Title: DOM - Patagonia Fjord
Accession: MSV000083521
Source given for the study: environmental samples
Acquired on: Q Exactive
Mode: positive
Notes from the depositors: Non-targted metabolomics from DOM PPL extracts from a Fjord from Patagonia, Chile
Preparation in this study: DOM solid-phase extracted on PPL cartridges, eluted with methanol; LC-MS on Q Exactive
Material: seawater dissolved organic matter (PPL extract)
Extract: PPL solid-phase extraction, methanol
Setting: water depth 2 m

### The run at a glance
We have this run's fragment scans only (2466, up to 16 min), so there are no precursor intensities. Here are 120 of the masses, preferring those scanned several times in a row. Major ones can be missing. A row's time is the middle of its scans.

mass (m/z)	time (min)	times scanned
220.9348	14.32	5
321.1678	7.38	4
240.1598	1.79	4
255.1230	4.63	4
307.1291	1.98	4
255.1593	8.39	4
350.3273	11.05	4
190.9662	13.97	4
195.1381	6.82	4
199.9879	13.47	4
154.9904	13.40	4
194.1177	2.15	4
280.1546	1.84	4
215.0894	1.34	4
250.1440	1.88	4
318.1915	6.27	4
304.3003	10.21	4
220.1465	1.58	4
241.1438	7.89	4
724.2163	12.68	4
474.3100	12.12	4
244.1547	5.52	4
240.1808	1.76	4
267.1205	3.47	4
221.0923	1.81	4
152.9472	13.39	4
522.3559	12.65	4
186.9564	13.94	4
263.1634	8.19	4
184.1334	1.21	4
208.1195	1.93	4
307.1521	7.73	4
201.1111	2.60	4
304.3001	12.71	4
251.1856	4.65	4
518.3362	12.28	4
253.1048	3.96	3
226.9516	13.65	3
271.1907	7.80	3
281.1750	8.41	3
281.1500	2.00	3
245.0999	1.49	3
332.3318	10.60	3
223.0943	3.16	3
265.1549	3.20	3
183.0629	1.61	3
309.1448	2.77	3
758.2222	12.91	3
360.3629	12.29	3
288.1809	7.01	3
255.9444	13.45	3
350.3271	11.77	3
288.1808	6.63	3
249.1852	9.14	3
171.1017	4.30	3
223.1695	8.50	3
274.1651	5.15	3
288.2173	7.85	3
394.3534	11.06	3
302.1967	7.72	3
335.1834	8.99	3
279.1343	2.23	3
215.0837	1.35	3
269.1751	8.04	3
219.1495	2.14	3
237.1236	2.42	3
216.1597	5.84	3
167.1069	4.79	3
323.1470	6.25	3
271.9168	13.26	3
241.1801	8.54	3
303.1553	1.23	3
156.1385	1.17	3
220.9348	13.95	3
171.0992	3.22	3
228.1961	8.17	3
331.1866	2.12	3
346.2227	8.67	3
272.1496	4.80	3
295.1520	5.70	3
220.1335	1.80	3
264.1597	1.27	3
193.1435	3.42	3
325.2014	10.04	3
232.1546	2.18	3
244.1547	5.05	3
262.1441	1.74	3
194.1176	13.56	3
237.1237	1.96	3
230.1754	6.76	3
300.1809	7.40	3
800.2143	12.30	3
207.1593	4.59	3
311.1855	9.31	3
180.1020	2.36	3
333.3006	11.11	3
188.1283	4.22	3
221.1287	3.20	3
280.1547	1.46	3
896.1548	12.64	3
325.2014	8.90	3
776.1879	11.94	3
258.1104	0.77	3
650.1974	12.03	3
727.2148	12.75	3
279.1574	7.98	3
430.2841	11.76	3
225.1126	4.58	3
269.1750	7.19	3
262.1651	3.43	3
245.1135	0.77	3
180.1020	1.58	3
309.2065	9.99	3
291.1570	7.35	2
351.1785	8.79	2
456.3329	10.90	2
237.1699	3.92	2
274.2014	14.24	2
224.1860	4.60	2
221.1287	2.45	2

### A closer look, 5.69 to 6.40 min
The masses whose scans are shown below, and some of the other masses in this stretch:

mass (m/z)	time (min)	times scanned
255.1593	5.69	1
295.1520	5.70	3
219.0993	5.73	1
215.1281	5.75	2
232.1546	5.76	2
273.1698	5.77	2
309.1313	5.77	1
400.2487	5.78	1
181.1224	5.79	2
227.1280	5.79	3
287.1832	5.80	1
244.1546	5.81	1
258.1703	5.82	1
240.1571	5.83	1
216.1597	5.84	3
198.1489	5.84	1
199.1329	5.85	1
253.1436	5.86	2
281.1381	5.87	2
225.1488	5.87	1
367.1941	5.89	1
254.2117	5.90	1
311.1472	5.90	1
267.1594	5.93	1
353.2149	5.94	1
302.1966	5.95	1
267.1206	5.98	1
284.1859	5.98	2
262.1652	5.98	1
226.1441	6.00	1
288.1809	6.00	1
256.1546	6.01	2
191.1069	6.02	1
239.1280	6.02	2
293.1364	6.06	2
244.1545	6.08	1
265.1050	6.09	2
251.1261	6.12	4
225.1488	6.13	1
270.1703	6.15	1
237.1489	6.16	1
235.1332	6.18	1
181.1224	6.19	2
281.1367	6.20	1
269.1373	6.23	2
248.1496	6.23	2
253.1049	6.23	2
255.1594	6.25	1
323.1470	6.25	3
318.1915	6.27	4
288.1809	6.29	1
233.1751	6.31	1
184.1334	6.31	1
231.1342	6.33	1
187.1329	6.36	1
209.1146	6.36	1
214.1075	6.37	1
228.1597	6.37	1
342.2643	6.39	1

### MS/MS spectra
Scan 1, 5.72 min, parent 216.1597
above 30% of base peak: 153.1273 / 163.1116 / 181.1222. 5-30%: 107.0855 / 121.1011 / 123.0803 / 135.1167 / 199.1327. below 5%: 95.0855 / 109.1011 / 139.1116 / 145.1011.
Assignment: Ion C11H22NO3+, likely [M+NH4]+ of C11H18O3; structure open.
Structure candidates for C11H18O3 [M+NH4]+, most likely first: 5-(6-oxoheptyl)oxolan-2-one, CC(=O)CCCCCC1CCC(=O)O1: 0.30; undecane-2,5,10-trione, CC(=O)CCCCC(=O)CCC(C)=O: 0.12; CC(=O)CCCCC1OC(=O)CC1C (in silico): 0.04; something else: 0.54
Peak formulas, by exact mass: 95.0855 C7H11+; 107.0855 C8H11+; 135.1167 C10H15+; 139.1116 C9H15O+ (C2H7NO2 lost); 153.1273 C10H17O+ (CH5NO2 lost); 163.1116 C11H15O+ (2 H2O + NH3 lost); 181.1222 C11H17O2+ (H2O + NH3 lost); 199.1327 C11H19O3+ (NH3 lost)

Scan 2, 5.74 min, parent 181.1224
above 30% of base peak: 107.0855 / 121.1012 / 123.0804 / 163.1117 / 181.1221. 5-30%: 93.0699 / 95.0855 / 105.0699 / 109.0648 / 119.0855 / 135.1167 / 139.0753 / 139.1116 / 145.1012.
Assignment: Comes out with scan 1, and together they fit one molecule, C11H18O3, as [M+NH4]+ there and [M+H-H2O]+ here. So this ion is probably C11H17O2+.
Peak formulas, by exact mass: 93.0699 C7H9+ (C4H8O2 lost); 95.0855 C7H11+ (C4H6O2 lost); 105.0699 C8H9+ (C3H8O2 lost); 107.0855 C8H11+ (C3H6O2 lost); 109.0648 C7H9O+ (C4H8O lost); 119.0855 C9H11+ (C2H6O2 lost); 135.1167 C10H15+ (CH2O2 lost); 139.0753 C8H11O2+ (C3H6 lost); 139.1116 C9H15O+ (C2H2O lost); 145.1012 C11H13+ (2 H2O lost); 163.1117 C11H15O+ (H2O lost); 181.1221 C11H17O2+ (precursor)

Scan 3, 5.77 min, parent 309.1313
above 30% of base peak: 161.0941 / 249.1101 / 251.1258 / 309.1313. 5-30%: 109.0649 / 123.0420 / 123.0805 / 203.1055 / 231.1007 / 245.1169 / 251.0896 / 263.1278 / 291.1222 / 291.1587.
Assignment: Ion C14H22NaO6+, likely [M+Na]+ of C14H22O6; structure open.
Peak formulas, by exact mass: 109.0649 C7H9O+; 123.0420 C5H8NaO2+; 161.0941 C9H14NaO+; 249.1101 C12H18NaO4+ (C2H4O2 lost); 251.0896 C11H16NaO5+ (C3H6O lost); 251.1258 C12H20NaO4+ (C2H2O2 lost); 309.1313 C14H22NaO6+ (precursor)

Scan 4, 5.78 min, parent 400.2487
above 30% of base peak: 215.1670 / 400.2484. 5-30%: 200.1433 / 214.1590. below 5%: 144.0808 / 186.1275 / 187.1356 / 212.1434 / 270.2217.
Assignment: Tentative composition C24H34NO4+.
Peak formulas, by exact mass: 144.0808 C10H10N+; 200.1433 C14H18N+; 212.1434 C15H18N+; 214.1590 C15H20N+; 215.1670 C15H21N+•; 270.2217 C19H28N+; 400.2484 C24H34NO4+ (precursor)

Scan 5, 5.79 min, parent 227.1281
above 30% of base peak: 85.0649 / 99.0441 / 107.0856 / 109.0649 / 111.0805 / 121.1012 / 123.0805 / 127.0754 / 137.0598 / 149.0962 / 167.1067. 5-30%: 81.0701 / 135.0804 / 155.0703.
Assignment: The ion is C12H19O4+. A better scan would help confirm this.
Peak formulas, by exact mass: 81.0701 C6H9+; 85.0649 C5H9O+; 99.0441 C5H7O2+; 107.0856 C8H11+; 109.0649 C7H9O+; 111.0805 C7H11O+; 127.0754 C7H11O2+; 135.0804 C9H11O+ (C3H8O3 lost); 137.0598 C8H9O2+ (C4H10O2 lost); 149.0962 C10H13O+ (C2H6O3 lost); 155.0703 C8H11O3+ (C4H8O lost); 167.1067 C10H15O2+ (C2H4O2 lost)

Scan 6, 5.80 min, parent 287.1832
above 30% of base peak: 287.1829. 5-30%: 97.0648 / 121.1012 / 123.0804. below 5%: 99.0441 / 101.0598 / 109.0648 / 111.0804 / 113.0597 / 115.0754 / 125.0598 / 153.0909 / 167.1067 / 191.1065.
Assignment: Tentative formulas, best first: C13H28NaO5+, score 0.09. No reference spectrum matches.

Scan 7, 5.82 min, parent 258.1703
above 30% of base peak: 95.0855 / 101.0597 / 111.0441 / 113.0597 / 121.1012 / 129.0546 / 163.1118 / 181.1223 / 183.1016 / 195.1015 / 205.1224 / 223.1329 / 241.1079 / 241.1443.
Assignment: Ion C13H24NO4+, likely [M+NH4]+ of C13H20O4; structure open.
Peak formulas, by exact mass: 95.0855 C7H11+; 101.0597 C5H9O2+; 111.0441 C6H7O2+; 113.0597 C6H9O2+; 129.0546 C6H9O3+; 163.1118 C11H15O+; 181.1223 C11H17O2+ (C2H7NO2 lost); 183.1016 C10H15O3+ (C3H9NO lost); 195.1015 C11H15O3+; 205.1224 C13H17O2+ (2 H2O + NH3 lost); 223.1329 C13H19O3+ (H2O + NH3 lost); 241.1443 C13H21O4+ (NH3 lost)

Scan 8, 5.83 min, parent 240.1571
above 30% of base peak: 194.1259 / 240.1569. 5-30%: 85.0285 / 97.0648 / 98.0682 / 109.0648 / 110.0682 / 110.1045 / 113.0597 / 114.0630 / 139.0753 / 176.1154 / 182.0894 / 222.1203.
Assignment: No confident formula. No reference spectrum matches.

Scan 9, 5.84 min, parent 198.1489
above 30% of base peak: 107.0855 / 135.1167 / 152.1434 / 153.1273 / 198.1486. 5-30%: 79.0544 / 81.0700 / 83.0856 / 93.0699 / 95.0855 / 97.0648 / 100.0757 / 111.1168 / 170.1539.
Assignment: The ion is C11H20NO2+.
Peak formulas, by exact mass: 79.0544 C6H7+; 81.0700 C6H9+; 83.0856 C6H11+; 93.0699 C7H9+; 95.0855 C7H11+; 97.0648 C6H9O+; 100.0757 C5H10NO+ (C6H10O lost); 107.0855 C8H11+ (C3H9NO2 lost); 111.1168 C8H15+ (C3H5NO2 lost); 135.1167 C10H15+ (CH5NO2 lost); 152.1434 C10H18N+ (CH2O2 lost); 153.1273 C10H17O+ (CH3NO lost); 170.1539 C10H20NO+ (CO lost); 198.1486 C11H20NO2+ (precursor)

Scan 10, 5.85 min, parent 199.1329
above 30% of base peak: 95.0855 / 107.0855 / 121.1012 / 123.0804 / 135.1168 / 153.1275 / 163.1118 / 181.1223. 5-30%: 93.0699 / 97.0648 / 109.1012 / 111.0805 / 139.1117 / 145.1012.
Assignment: Elutes with scan 1, and the two masses fit one molecule, C11H18O3, as [M+NH4]+ there and [M+H]+ here. The ion is then C11H19O3+.
Peak formulas, by exact mass: 93.0699 C7H9+; 95.0855 C7H11+; 97.0648 C6H9O+; 107.0855 C8H11+ (C3H8O3 lost); 109.1012 C8H13+ (C3H6O3 lost); 111.0805 C7H11O+ (C4H8O2 lost); 135.1168 C10H15+ (CH2O2 + H2O lost); 139.1117 C9H15O+ (C2H4O2 lost); 145.1012 C11H13+ (3 H2O lost); 153.1275 C10H17O+ (CH2O2 lost); 163.1118 C11H15O+ (2 H2O lost); 181.1223 C11H17O2+ (H2O lost)

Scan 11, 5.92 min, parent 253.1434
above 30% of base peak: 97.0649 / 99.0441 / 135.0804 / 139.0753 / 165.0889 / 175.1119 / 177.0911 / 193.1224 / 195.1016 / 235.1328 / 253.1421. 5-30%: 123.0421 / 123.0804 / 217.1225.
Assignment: The ion is C14H21O4+.
Peak formulas, by exact mass: 97.0649 C6H9O+; 99.0441 C5H7O2+; 135.0804 C9H11O+; 139.0753 C8H11O2+; 175.1119 C12H15O+ (C2H6O3 lost); 177.0911 C11H13O2+ (C3H8O2 lost); 193.1224 C12H17O2+ (C2H4O2 lost); 195.1016 C11H15O3+ (C3H6O lost); 217.1225 C14H17O2+ (2 H2O lost); 235.1328 C14H19O3+ (H2O lost); 253.1421 C14H21O4+ (precursor)

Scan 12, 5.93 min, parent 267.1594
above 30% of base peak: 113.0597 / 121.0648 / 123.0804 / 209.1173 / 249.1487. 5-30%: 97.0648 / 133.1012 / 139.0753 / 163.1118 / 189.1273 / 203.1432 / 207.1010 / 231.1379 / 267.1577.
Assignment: The ion is C15H23O4+.
Peak formulas, by exact mass: 97.0648 C6H9O+; 113.0597 C6H9O2+; 121.0648 C8H9O+; 133.1012 C10H13+; 139.0753 C8H11O2+; 163.1118 C11H15O+; 189.1273 C13H17O+ (C2H6O3 lost); 203.1432 C14H19O+ (CH2O2 + H2O lost); 207.1010 C12H15O3+ (C3H8O lost); 209.1173 C12H17O3+ (C3H6O lost); 231.1379 C15H19O2+ (2 H2O lost); 249.1487 C15H21O3+ (H2O lost); 267.1577 C15H23O4+ (precursor)

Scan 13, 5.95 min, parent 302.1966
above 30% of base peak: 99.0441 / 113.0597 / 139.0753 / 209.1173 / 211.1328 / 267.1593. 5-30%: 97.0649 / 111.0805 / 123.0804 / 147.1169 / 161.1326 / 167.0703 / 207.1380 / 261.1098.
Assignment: Ion C15H28NO5+, likely [M+NH4]+ of C15H24O5; structure open.
Structure candidates for C15H24O5 [M+NH4]+, most likely first: Dihydroartemisinin, CC1CCC2C(C)C(O)OC3OC4(C)CCC1C32OO4: 0.12; CC1C2CCCC3CCC4(C)OOC32C(O4)OC1(C)O: 0.05; CC1CCC2C(C)C(=O)OC3OC(C)(C)OOC32C1C: 0.05; CC1CCC2C(C)(O)COC3OC4(C)CCC1C32OO4: 0.03; something else: 0.75
Peak formulas, by exact mass: 97.0649 C6H9O+; 99.0441 C5H7O2+; 111.0805 C7H11O+; 113.0597 C6H9O2+; 139.0753 C8H11O2+; 147.1169 C11H15+; 161.1326 C12H17+; 207.1380 C13H19O2+; 209.1173 C12H17O3+; 211.1328 C12H19O3+ (C3H9NO2 lost); 267.1593 C15H23O4+ (H2O + NH3 lost)

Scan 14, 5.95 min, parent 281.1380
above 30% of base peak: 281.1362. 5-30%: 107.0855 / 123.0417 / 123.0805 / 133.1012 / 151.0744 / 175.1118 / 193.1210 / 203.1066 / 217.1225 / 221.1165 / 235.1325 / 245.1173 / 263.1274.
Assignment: Mass differences fit H2O to 263.1274, CH2O2 to 235.1325, C2H4O2 to 221.1165, CH2O2 + H2O to 217.1225. Fragments with one fitting formula: 133.1012 C10H13+, 107.0855 C8H11+. No confident formula. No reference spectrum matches.

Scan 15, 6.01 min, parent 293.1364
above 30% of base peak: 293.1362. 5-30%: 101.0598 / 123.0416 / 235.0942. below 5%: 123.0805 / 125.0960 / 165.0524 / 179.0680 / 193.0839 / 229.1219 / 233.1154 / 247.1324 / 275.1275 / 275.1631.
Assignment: Tentative composition C14H22NaO5+.
Peak formulas, by exact mass: 101.0598 C5H9O2+; 123.0416 C5H8NaO2+; 125.0960 C8H13O+; 165.0524 C7H10NaO3+; 179.0680 C8H12NaO3+; 193.0839 C9H14NaO3+; 233.1154 C12H18NaO3+ (C2H4O2 lost); 235.0942 C11H16NaO4+ (C3H6O lost); 293.1362 C14H22NaO5+ (precursor)

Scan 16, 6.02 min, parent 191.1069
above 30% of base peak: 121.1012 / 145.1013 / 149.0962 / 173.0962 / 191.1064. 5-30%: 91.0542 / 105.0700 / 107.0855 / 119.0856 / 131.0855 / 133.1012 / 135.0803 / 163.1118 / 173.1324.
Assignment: The ion is C12H15O2+.
Peak formulas, by exact mass: 91.0542 C7H7+; 105.0700 C8H9+ (C4H6O2 lost); 107.0855 C8H11+ (C4H4O2 lost); 119.0856 C9H11+ (C3H4O2 lost); 131.0855 C10H11+ (C2H4O2 lost); 133.1012 C10H13+ (C2H2O2 lost); 135.0803 C9H11O+ (C3H4O lost); 145.1013 C11H13+ (CH2O2 lost); 149.0962 C10H13O+ (C2H2O lost); 163.1118 C11H15O+ (CO lost); 173.0962 C12H13O+ (H2O lost); 191.1064 C12H15O2+ (precursor)

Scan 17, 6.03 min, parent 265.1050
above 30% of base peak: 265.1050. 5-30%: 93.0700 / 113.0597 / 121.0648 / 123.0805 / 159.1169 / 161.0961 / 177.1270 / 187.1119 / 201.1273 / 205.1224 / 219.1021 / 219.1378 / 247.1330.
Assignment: Ion C12H18NaO5+, likely [M+Na]+ of C12H18O5; structure open.
Peak formulas, by exact mass: 93.0700 C7H9+; 113.0597 C6H9O2+; 121.0648 C8H9O+; 161.0961 C11H13O+; 265.1050 C12H18NaO5+ (precursor)

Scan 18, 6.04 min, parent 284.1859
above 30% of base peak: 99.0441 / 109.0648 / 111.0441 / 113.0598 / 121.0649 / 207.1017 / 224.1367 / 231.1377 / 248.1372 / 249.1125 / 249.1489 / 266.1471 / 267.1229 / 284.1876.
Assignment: Mass differences fit H2O + NH3 to 249.1489. Fragments with one fitting formula: 121.0649 C8H9O+, 113.0598 C6H9O2+, 111.0441 C6H7O2+, 109.0648 C7H9O+, 99.0441 C5H7O2+. No confident formula. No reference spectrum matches.

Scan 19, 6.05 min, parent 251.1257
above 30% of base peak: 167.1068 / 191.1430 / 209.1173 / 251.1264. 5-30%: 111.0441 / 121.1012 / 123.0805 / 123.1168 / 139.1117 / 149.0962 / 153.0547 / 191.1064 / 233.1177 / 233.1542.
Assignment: Ion C12H20NaO4+, likely [M+Na]+ of C12H20O4; structure open.
Peak formulas, by exact mass: 111.0441 C6H7O2+; 123.1168 C9H15+; 139.1117 C9H15O+; 149.0962 C10H13O+; 153.0547 C8H9O3+; 167.1068 C10H15O2+ (C2H5NaO2 lost); 191.1064 C12H15O2+; 209.1173 C12H17O3+; 251.1264 C12H20NaO4+ (precursor)

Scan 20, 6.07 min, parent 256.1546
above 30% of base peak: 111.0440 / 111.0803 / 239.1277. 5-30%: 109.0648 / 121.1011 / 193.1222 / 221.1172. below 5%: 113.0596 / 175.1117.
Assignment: The ion is C13H22NO4+.
Peak formulas, by exact mass: 109.0648 C7H9O+; 111.0440 C6H7O2+; 111.0803 C7H11O+; 193.1222 C12H17O2+ (CH5NO2 lost); 221.1172 C13H17O3+ (H2O + NH3 lost); 239.1277 C13H19O4+ (NH3 lost)

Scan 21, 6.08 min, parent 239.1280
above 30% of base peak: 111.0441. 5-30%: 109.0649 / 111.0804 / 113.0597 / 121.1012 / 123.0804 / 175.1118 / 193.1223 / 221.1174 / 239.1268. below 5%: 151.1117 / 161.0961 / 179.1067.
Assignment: The ion is C13H19O4+.
Peak formulas, by exact mass: 109.0649 C7H9O+; 111.0441 C6H7O2+; 111.0804 C7H11O+; 113.0597 C6H9O2+; 175.1118 C12H15O+ (CH2O2 + H2O lost); 179.1067 C11H15O2+ (C2H4O2 lost); 193.1223 C12H17O2+ (CH2O2 lost); 221.1174 C13H17O3+ (H2O lost); 239.1268 C13H19O4+ (precursor)

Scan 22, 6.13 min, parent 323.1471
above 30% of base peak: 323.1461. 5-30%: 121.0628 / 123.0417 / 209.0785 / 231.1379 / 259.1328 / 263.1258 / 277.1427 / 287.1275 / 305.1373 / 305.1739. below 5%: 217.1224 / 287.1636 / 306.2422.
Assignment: Ion C15H24NaO6+, likely [M+Na]+ of C15H24O6; structure open. A better scan would help confirm this.
Peak formulas, by exact mass: 121.0628 C6H10NaO+; 123.0417 C5H8NaO2+; 209.0785 C9H14NaO4+; 217.1224 C14H17O2+; 231.1379 C15H19O2+; 263.1258 C13H20NaO4+ (C2H4O2 lost); 323.1461 C15H24NaO6+ (precursor)

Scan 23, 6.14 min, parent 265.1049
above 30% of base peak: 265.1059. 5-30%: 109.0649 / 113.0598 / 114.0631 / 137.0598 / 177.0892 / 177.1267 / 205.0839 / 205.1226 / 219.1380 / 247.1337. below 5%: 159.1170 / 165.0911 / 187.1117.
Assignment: Ion C12H18NaO5+, likely [M+Na]+ of C12H18O5; structure open.
Peak formulas, by exact mass: 109.0649 C7H9O+; 113.0598 C6H9O2+; 137.0598 C8H9O2+; 165.0911 C10H13O2+; 177.0892 C9H14NaO2+ (C3H4O3 lost); 205.0839 C10H14NaO3+ (C2H4O2 lost); 265.1059 C12H18NaO5+ (precursor)

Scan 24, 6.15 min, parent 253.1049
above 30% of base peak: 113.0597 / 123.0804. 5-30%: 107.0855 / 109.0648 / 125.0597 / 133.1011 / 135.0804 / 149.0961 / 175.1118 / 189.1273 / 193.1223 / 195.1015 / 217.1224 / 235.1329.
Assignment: Ion C11H18NaO5+, likely [M+Na]+ of C11H18O5; structure open. This ion alone may not settle the call.
Peak formulas, by exact mass: 107.0855 C8H11+; 109.0648 C7H9O+; 113.0597 C6H9O2+; 125.0597 C7H9O2+; 133.1011 C10H13+; 135.0804 C9H11O+; 149.0961 C10H13O+; 195.1015 C11H15O3+

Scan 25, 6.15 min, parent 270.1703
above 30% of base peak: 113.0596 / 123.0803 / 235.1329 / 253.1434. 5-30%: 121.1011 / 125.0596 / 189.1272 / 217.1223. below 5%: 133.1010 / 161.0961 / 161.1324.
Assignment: The ion is C14H24NO4+.
Peak formulas, by exact mass: 113.0596 C6H9O2+; 125.0596 C7H9O2+; 189.1272 C13H17O+; 217.1223 C14H17O2+ (2 H2O + NH3 lost); 235.1329 C14H19O3+ (H2O + NH3 lost); 253.1434 C14H21O4+ (NH3 lost)

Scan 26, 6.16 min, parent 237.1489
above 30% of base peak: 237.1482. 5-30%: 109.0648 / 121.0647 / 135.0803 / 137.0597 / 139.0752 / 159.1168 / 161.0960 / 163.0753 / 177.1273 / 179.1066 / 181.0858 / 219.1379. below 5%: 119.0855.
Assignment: Ion C14H21O3+, likely [M+H]+ of C14H20O3; structure open.
Peak formulas, by exact mass: 109.0648 C7H9O+; 119.0855 C9H11+; 121.0647 C8H9O+; 135.0803 C9H11O+; 137.0597 C8H9O2+; 139.0752 C8H11O2+ (C6H10O lost); 159.1168 C12H15+ (C2H6O3 lost); 161.0960 C11H13O+ (C3H8O2 lost); 163.0753 C10H11O2+ (C4H10O lost); 177.1273 C12H17O+ (C2H4O2 lost); 179.1066 C11H15O2+ (C3H6O lost); 181.0858 C10H13O3+ (C4H8 lost); 219.1379 C14H19O2+ (H2O lost); 237.1482 C14H21O3+ (precursor)

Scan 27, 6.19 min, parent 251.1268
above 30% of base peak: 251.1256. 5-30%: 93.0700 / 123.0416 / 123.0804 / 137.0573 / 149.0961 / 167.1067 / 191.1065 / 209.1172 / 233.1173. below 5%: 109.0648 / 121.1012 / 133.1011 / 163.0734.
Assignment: Tentative composition C12H20NaO4+.
Peak formulas, by exact mass: 93.0700 C7H9+; 109.0648 C7H9O+; 123.0416 C5H8NaO2+; 133.1011 C10H13+; 137.0573 C6H10NaO2+; 149.0961 C10H13O+; 163.0734 C8H12NaO2+ (C4H8O2 lost); 167.1067 C10H15O2+ (C2H5NaO2 lost); 191.1065 C12H15O2+; 209.1172 C12H17O3+; 251.1256 C12H20NaO4+ (precursor)

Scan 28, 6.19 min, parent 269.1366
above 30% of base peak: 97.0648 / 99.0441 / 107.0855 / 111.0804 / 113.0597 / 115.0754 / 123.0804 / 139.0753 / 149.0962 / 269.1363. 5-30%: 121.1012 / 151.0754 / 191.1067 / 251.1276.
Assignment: Tentative composition C12H22NaO5+. This ion alone may not settle the call.
Peak formulas, by exact mass: 97.0648 C6H9O+; 99.0441 C5H7O2+; 107.0855 C8H11+; 111.0804 C7H11O+; 113.0597 C6H9O2+; 115.0754 C6H11O2+; 139.0753 C8H11O2+; 149.0962 C10H13O+; 151.0754 C9H11O2+; 191.1067 C12H15O2+; 269.1363 C12H22NaO5+ (precursor)

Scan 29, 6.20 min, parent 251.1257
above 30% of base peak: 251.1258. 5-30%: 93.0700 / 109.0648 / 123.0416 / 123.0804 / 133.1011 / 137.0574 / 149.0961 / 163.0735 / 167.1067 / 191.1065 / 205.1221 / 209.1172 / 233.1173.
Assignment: Tentative composition C12H20NaO4+.
Peak formulas, by exact mass: 93.0700 C7H9+; 109.0648 C7H9O+; 123.0416 C5H8NaO2+; 133.1011 C10H13+; 137.0574 C6H10NaO2+; 149.0961 C10H13O+; 163.0735 C8H12NaO2+ (C4H8O2 lost); 167.1067 C10H15O2+ (C2H5NaO2 lost); 191.1065 C12H15O2+; 209.1172 C12H17O3+; 251.1258 C12H20NaO4+ (precursor)

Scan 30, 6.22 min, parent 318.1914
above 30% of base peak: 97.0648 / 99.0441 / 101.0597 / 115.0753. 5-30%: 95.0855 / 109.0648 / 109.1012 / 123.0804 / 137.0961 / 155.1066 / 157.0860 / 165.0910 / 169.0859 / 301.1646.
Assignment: Appears at about the same time as scan 22, and together they fit one molecule, C15H24O6, as [M+Na]+ there and [M+NH4]+ here. That would make the ion C15H28NO6+.
Peak formulas, by exact mass: 95.0855 C7H11+; 97.0648 C6H9O+; 99.0441 C5H7O2+; 101.0597 C5H9O2+; 109.0648 C7H9O+; 109.1012 C8H13+; 115.0753 C6H11O2+; 137.0961 C9H13O+; 155.1066 C9H15O2+; 157.0860 C8H13O3+; 165.0910 C10H13O2+; 169.0859 C9H13O3+; 301.1646 C15H25O6+ (NH3 lost)

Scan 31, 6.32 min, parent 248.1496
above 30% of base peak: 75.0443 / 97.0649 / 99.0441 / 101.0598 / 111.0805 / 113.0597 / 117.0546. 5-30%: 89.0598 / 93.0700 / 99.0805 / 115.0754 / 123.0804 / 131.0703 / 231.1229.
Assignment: Appears at about the same time as scan 24, and together they fit one molecule, C11H18O5, as [M+Na]+ there and [M+NH4]+ here. So this ion is probably C11H22NO5+.
Peak formulas, by exact mass: 75.0443 C3H7O2+; 89.0598 C4H9O2+; 93.0700 C7H9+; 97.0649 C6H9O+; 99.0441 C5H7O2+; 99.0805 C6H11O+; 101.0598 C5H9O2+; 111.0805 C7H11O+; 113.0597 C6H9O2+; 115.0754 C6H11O2+; 117.0546 C5H9O3+; 131.0703 C6H11O3+; 231.1229 C11H19O5+ (NH3 lost)

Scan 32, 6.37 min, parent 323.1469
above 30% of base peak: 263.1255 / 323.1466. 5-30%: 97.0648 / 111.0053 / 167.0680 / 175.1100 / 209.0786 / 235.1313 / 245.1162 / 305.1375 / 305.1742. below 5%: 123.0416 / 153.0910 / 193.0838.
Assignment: Ion C15H24NaO6+, likely [M+Na]+ of C15H24O6; structure open.
Peak formulas, by exact mass: 97.0648 C6H9O+; 111.0053 C3H4NaO3+; 123.0416 C5H8NaO2+; 153.0910 C9H13O2+; 167.0680 C7H12NaO3+; 175.1100 C10H16NaO+; 193.0838 C9H14NaO3+; 209.0786 C9H14NaO4+; 235.1313 C12H20NaO3+ (C3H4O3 lost); 263.1255 C13H20NaO4+ (C2H4O2 lost); 323.1466 C15H24NaO6+ (precursor)

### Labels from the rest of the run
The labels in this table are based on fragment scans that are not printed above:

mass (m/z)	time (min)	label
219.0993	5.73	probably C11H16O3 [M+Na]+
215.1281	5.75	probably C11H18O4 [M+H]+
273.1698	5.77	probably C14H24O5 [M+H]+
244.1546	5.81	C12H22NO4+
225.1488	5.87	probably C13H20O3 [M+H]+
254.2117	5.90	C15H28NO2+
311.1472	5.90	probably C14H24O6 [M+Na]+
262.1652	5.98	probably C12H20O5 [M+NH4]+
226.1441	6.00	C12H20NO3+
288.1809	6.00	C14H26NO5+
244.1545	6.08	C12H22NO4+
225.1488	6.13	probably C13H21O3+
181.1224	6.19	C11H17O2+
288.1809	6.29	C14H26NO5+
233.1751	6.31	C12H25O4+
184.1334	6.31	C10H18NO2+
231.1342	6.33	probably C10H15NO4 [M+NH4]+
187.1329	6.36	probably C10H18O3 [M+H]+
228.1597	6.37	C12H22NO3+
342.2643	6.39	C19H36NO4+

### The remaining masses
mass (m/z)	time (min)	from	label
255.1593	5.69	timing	probably [M+H-H2O]+ of the molecule that gives 273.1698 (C14H24O5)
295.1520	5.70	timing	probably [M+Na]+ of the molecule that gives 273.1698 (C14H24O5)
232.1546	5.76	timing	probably [M+NH4]+ of the molecule that gives 215.1281 (C11H18O4)
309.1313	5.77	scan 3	probably C14H22O6 [M+Na]+
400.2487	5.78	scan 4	tentatively C24H34NO4+
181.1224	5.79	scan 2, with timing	probably [M+H-H2O]+ of the molecule that gives 199.1329 (C11H18O3)
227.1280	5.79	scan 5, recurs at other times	probably C12H19O4+ (perhaps background, or a peak's tail)
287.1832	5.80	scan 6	unknown
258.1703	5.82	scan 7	probably C13H20O4 [M+NH4]+
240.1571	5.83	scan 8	unknown
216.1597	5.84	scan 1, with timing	probably [M+NH4]+ of the molecule that gives 199.1329 (C11H18O3)
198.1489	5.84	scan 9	C11H20NO2+
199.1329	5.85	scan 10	probably C11H18O3 [M+H]+
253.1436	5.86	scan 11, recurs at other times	C14H21O4+ (perhaps background, or a peak's tail)
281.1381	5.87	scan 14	unknown
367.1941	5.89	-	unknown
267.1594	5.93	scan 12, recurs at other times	C15H23O4+ (perhaps background, or a peak's tail)
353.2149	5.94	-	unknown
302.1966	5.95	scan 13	probably C15H24O5 [M+NH4]+
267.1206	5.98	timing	probably [M+Na]+ of the molecule that gives 262.1652 (C12H20O5)
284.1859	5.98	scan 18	unknown
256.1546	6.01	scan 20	C13H22NO4+
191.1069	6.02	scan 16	C12H15O2+
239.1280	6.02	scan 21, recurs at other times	C13H19O4+ (perhaps background, or a peak's tail)
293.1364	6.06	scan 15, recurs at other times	tentatively C14H22NaO5+ (perhaps background, or a peak's tail)
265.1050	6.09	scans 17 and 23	probably C12H18O5 [M+Na]+
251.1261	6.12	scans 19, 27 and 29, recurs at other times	probably C12H20O4 [M+Na]+ (perhaps background, or a peak's tail)
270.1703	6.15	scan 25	C14H24NO4+
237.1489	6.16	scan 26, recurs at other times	probably C14H20O3 [M+H]+ (perhaps background, or a peak's tail)
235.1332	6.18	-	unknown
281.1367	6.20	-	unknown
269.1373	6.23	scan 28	tentatively C12H22NaO5+
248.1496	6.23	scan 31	probably C11H18O5 [M+NH4]+
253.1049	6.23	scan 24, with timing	probably [M+Na]+ of the molecule that gives 248.1496 (C11H18O5)
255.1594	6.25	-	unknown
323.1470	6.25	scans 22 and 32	probably C15H24O6 [M+Na]+
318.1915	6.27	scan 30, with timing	probably [M+NH4]+ of the molecule that gives 323.1470 (C15H24O6)
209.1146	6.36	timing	probably [M+Na]+ of the molecule that gives 187.1329 (C10H18O3)
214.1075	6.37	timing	probably [M+H]+ of the molecule that gives 231.1342 (C10H15NO4)

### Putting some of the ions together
- At 5.75 min, 2 masses probably come from one molecule, C11H18O4: 215.1281 [M+H]+ and 232.1546 [M+NH4]+.
- At 5.77 min, 3 masses probably come from one molecule, C14H24O5: 273.1698 [M+H]+, 295.1520 [M+Na]+ and 255.1593 [M+H-H2O]+.
- At 5.85 min, 3 masses probably come from one molecule, C11H18O3: 199.1329 [M+H]+, 216.1597 [M+NH4]+ and 181.1224 [M+H-H2O]+.
- At 5.98 min, 2 masses probably come from one molecule, C12H20O5: 262.1652 [M+NH4]+ and 267.1206 [M+Na]+.
- At 6.23 min, 2 masses probably come from one molecule, C11H18O5: 248.1496 [M+NH4]+ and 253.1049 [M+Na]+.
- At 6.25 min, 2 masses probably come from one molecule, C15H24O6: 323.1470 [M+Na]+ and 318.1915 [M+NH4]+.
- At 6.33 min, 2 masses probably come from one molecule, C10H15NO4: 231.1342 [M+NH4]+ and 214.1075 [M+H]+.
- At 6.36 min, 2 masses probably come from one molecule, C10H18O3: 187.1329 [M+H]+ and 209.1146 [M+Na]+.